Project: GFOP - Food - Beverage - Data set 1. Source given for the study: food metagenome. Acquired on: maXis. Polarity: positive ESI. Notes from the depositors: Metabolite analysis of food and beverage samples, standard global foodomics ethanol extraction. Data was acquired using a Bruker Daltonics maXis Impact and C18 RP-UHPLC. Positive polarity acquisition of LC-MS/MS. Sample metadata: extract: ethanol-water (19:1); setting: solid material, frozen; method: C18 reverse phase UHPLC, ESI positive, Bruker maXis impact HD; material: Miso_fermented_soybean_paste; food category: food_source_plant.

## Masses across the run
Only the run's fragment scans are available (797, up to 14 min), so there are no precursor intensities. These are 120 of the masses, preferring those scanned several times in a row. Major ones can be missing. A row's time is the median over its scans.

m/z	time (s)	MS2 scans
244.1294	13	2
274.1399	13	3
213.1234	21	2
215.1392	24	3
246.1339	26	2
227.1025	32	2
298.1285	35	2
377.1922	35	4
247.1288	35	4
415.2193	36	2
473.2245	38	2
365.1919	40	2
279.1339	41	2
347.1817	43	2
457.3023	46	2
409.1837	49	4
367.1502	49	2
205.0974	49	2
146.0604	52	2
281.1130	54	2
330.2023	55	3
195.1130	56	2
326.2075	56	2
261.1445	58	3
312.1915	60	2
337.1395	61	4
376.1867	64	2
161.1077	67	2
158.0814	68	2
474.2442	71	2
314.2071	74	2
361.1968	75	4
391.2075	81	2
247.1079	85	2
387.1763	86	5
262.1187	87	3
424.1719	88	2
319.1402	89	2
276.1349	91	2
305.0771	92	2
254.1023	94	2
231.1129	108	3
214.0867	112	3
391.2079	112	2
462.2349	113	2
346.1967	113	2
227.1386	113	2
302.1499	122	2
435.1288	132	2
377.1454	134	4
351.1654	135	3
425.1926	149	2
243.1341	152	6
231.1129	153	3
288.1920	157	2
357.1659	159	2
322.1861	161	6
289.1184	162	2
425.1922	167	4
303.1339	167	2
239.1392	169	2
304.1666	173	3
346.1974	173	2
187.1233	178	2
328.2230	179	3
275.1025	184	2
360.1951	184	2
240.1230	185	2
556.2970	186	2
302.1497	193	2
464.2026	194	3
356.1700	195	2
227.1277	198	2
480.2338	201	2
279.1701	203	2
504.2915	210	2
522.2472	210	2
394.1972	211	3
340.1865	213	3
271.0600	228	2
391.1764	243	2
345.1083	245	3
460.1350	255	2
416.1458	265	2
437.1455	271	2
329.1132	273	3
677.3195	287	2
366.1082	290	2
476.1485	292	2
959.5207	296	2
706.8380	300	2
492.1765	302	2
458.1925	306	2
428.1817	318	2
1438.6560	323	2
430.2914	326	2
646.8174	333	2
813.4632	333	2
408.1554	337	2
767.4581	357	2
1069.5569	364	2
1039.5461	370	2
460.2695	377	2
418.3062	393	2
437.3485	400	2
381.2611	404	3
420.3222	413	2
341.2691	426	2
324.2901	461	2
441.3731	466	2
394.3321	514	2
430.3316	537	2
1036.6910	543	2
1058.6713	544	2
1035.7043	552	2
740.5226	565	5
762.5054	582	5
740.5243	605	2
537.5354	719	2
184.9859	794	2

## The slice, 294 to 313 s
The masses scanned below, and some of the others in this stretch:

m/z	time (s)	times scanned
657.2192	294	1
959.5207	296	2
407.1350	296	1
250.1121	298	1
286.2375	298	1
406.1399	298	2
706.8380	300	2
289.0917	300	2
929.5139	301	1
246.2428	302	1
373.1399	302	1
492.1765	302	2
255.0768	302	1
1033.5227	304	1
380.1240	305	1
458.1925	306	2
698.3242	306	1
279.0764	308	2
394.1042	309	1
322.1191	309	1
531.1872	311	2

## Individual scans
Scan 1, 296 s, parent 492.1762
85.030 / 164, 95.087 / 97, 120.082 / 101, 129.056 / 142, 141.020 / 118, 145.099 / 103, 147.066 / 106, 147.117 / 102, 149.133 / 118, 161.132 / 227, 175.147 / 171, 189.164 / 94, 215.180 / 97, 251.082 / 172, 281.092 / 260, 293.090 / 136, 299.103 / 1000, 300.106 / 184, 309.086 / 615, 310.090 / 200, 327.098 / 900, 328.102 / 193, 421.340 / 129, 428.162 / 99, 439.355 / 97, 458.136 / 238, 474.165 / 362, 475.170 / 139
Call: By mass alone: 149.133 C11H17+, 147.117 C11H15+, 147.066 C6H11O4+. No confident formula. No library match.

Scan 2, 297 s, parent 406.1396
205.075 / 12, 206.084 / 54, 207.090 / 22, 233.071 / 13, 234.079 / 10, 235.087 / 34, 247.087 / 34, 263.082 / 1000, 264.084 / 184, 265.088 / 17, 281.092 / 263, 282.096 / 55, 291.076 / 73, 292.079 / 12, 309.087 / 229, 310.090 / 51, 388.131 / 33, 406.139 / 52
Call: Ion C22H20N3O5+, likely [M+H]+ of C22H19N3O5; structure open.
Ranked candidates for C22H19N3O5 [M+H]+:
O=C(O)C1CCCN1C(=O)c1cc2c([nH]c3ccccc32)c(-c2ccc(CO)o2)n1 (in silico), p=21%
other, p=79%
Fragment ions:
406.139 = precursor
281.092 = C16H13N2O3+
263.082 = C16H11N2O2+

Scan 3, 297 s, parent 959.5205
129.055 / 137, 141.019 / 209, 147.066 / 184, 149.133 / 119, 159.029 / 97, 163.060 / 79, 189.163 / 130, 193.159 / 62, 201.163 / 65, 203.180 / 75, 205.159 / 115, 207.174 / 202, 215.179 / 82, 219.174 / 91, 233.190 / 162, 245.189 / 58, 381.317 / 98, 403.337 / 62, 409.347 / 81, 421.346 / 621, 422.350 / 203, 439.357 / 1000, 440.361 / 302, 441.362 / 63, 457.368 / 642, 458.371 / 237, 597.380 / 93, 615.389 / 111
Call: Ion formula C48H79O19+; adduct and structure open.

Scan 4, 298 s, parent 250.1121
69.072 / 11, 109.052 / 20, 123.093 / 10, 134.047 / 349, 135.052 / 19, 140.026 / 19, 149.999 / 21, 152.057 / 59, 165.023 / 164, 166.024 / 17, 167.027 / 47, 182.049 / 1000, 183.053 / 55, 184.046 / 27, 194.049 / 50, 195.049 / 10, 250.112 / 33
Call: Ion C11H16N5S+, likely [M+H]+ of C11H15N5S; structure open. Likely class: Imidazopyrimidines.
Ranked candidates for C11H15N5S [M+H]+:
N-(3-methylbut-2-enyl)-2-methylsulfanyl-7H-purin-6-amine, CSc1nc(NCC=C(C)C)c2[nH]cnc2n1, p=34%
other, p=66%
Fragment ions:
250.112 = precursor
194.049 = C7H8N5S+
182.049 = C6H8N5S+
165.023 = C6H5N4S+
134.047 = C5H4N5+

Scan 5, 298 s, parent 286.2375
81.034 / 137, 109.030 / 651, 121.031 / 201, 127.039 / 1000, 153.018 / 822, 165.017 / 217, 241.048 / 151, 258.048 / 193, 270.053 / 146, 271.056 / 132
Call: By mass alone: 81.034 C5H5O+. No confident formula. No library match.

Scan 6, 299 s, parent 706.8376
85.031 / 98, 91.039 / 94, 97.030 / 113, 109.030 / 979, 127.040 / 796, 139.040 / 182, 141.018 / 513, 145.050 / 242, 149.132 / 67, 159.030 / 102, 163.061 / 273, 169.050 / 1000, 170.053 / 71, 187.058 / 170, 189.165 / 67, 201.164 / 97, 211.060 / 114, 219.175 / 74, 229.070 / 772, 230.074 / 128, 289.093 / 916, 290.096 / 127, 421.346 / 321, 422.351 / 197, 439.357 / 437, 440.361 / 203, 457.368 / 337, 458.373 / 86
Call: By mass alone: 127.040 C6H7O3+, 91.039 C3H7O3+. No confident formula. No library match.

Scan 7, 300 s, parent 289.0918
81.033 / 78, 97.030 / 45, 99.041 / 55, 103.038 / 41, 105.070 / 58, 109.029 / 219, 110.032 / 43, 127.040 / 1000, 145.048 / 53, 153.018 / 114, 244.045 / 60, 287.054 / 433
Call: Ion formula C12H17O8+; adduct and structure open.
Fragment ions:
153.018 = C7H5O4+
127.040 = C6H7O3+
109.029 = C6H5O2+
105.070 = C8H9+
81.033 = C5H5O+

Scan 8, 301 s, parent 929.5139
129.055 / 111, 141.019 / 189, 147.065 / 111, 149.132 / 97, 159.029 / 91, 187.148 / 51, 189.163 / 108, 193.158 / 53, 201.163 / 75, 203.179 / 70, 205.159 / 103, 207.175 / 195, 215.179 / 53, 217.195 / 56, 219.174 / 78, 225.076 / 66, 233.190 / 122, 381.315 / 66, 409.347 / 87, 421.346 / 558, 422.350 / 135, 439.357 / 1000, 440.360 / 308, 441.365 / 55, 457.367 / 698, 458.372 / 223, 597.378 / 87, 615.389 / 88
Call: Ion C47H77O18+, likely [M+H]+ of C47H76O18; structure open. Likely class: Prenol lipids.
Ranked candidates for C47H76O18 [M+H]+:
CC1OC(OC2C(OC3C(OC4CCC5(C)C(CCC6(C)C5CC=C5C7CC(C)(CO)CC(O)C7(C)CCC56C)C4(C)CO)OC(C(=O)O)C(O)C3O)OCC(O)C2O)C(O)C(O)C1O, p=28%
CC1OC(OC2C(OC3C(OC4CCC5(C)C(CCC6(C)C5CC=C5C7CC(C)(C)C(O)C(O)C7(C)CCC56C)C4(C)CO)OC(C(=O)O)C(O)C3O)OCC(O)C2O)C(O)C(O)C1O, p=3%
other, p=69%
Fragment ions:
615.389 = C36H55O8+
457.367 = C30H49O3+
439.357 = C30H47O2+
409.347 = C29H45O+
225.076 = C11H13O5+
215.179 = C16H23+
207.175 = C14H23O+
205.159 = C14H21O+
203.179 = C15H23+
189.163 = C14H21+
187.148 = C14H19+
159.029 = C6H7O5+
149.132 = C11H17+
147.065 = C6H11O4+
141.019 = C6H5O4+
129.055 = C6H9O3+

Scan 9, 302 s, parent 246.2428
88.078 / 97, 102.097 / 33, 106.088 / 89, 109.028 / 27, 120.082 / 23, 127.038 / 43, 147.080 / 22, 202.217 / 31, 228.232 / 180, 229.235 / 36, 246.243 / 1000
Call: Ion formula C14H32NO2+; adduct and structure open. This scan alone may not settle the call.
Fragment ions:
246.243 = precursor
228.232 = C14H30NO+
202.217 = C12H28NO+

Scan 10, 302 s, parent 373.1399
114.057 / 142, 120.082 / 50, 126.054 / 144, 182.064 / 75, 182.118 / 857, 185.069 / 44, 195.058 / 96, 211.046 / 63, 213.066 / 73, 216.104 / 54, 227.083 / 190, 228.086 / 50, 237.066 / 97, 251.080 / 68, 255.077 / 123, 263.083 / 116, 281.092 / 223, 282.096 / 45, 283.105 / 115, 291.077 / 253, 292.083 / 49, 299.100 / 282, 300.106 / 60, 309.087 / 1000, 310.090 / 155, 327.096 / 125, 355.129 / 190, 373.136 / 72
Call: Mass differences fit H2O to 355.129, C6H10O4 to 227.083. No confident formula. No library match.

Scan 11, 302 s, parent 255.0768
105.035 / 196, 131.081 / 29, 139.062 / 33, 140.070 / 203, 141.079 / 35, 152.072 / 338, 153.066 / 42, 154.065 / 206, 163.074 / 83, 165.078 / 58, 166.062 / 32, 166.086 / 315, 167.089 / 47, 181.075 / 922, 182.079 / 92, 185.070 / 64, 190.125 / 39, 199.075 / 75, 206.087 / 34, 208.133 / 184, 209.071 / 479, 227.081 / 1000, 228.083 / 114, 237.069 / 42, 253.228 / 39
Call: Tentative composition C14H11N2O3+. This spectrum alone may not be enough to confirm it.

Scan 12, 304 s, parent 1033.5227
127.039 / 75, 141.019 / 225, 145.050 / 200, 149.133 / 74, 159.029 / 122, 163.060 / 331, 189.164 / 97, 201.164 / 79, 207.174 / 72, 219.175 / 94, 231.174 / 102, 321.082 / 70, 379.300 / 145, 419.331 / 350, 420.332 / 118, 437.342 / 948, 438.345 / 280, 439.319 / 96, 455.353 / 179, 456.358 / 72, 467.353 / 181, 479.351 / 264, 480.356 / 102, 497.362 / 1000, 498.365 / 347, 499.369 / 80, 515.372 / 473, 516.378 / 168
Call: Ion C50H81O22+, likely [M+H]+ of C50H80O22; structure open. Likely class: Prenol lipids.
Fragment ions:
497.362 = C32H49O4+
467.353 = C31H47O3+
455.353 = C30H47O3+
437.342 = C30H45O2+
419.331 = C30H43O+
379.300 = C27H39O+
321.082 = C12H17O10+
231.174 = C16H23O+
219.175 = C15H23O+
207.174 = C14H23O+
201.164 = C15H21+
189.164 = C14H21+
163.060 = C6H11O5+
159.029 = C6H7O5+
149.133 = C11H17+
145.050 = C6H9O4+
141.019 = C6H5O4+
127.039 = C6H7O3+

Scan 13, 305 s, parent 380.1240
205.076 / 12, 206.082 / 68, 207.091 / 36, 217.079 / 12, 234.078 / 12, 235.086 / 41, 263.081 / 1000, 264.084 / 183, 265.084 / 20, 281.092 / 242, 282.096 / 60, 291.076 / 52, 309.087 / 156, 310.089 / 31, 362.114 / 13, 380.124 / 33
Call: Ion C20H18N3O5+, likely [M+H]+ of C20H17N3O5; structure open.

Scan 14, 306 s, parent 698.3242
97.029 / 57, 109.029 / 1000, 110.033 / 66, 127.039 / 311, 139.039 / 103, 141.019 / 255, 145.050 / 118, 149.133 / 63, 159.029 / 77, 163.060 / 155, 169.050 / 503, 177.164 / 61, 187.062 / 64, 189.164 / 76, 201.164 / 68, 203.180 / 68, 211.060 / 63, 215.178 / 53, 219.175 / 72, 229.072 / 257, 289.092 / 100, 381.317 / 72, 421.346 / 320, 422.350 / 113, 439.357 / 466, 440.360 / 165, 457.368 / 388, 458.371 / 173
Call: By mass alone: 149.133 C11H17+, 145.050 C6H9O4+, 141.019 C6H5O4+, 139.039 C7H7O3+, 109.029 C6H5O2+, 97.029 C5H5O2+. No confident formula. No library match.

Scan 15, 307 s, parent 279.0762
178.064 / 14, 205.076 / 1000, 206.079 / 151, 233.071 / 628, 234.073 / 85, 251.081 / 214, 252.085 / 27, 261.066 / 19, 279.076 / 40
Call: Ion formula C16H11N2O3+; adduct and structure open.
Fragment ions:
279.076 = precursor
251.081 = C15H11N2O2+
233.071 = C15H9N2O+
205.076 = C14H9N2+

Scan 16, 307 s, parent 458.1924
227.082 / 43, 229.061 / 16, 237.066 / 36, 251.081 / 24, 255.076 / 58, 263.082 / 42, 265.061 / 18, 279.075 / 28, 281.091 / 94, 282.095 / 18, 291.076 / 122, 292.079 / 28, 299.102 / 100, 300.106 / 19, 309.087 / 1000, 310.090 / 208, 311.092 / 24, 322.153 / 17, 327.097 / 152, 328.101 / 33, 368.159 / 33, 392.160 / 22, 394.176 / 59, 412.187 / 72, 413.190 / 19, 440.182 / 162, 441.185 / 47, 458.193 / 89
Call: Ion C23H28N3O7+, likely [M+H]+ of C23H27N3O7; structure open.
Fragment ions:
458.193 = precursor
440.182 = C23H26N3O6+
412.187 = C22H26N3O5+
394.176 = C22H24N3O4+
327.097 = C17H15N2O5+
309.087 = C17H13N2O4+
299.102 = C16H15N2O4+
263.082 = C16H11N2O2+
227.082 = C13H11N2O2+

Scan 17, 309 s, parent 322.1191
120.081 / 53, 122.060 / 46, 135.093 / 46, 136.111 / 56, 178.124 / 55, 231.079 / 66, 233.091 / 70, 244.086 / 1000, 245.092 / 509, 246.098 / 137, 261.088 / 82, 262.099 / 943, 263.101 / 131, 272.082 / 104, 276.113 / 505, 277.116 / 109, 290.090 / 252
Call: Mass differences fit CH2O2 to 276.113, C2H4O2 to 262.099. By mass alone: 120.081 C8H10N+. No confident formula. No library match.

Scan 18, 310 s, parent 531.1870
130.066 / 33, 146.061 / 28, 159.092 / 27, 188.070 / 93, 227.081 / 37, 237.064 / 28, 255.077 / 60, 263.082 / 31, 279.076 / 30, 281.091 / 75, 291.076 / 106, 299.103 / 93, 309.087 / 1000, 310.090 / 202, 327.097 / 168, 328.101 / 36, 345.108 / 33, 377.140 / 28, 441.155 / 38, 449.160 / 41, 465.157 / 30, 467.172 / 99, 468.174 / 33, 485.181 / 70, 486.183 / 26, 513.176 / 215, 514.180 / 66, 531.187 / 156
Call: Ion C28H27N4O7+, likely [M+H]+ of C28H26N4O7; structure open.
Fragment ions:
531.187 = precursor
513.176 = C28H25N4O6+
467.172 = C27H23N4O4+
449.160 = C26H25O7+
327.097 = C17H15N2O5+
309.087 = C17H13N2O4+
299.103 = C16H15N2O4+
291.076 = C17H11N2O3+
255.077 = C14H11N2O3+
188.070 = C11H10NO2+

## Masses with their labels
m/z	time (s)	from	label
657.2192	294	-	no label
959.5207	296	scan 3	probably C48H79O19+
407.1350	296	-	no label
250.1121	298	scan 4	probably C11H15N5S [M+H]+
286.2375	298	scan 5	no label
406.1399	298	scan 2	probably C22H19N3O5 [M+H]+
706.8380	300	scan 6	no label
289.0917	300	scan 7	C12H17O8+
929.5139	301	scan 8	probably C47H76O18 [M+H]+
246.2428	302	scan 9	probably C14H32NO2+
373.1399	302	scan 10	no label
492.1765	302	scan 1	no label
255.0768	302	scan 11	tentatively C14H11N2O3+
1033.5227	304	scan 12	probably C50H80O22 [M+H]+
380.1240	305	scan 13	probably C20H17N3O5 [M+H]+
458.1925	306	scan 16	probably C23H27N3O7 [M+H]+
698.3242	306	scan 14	no label
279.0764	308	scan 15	C16H11N2O3+
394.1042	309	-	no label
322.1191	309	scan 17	no label
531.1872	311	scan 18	probably C28H26N4O7 [M+H]+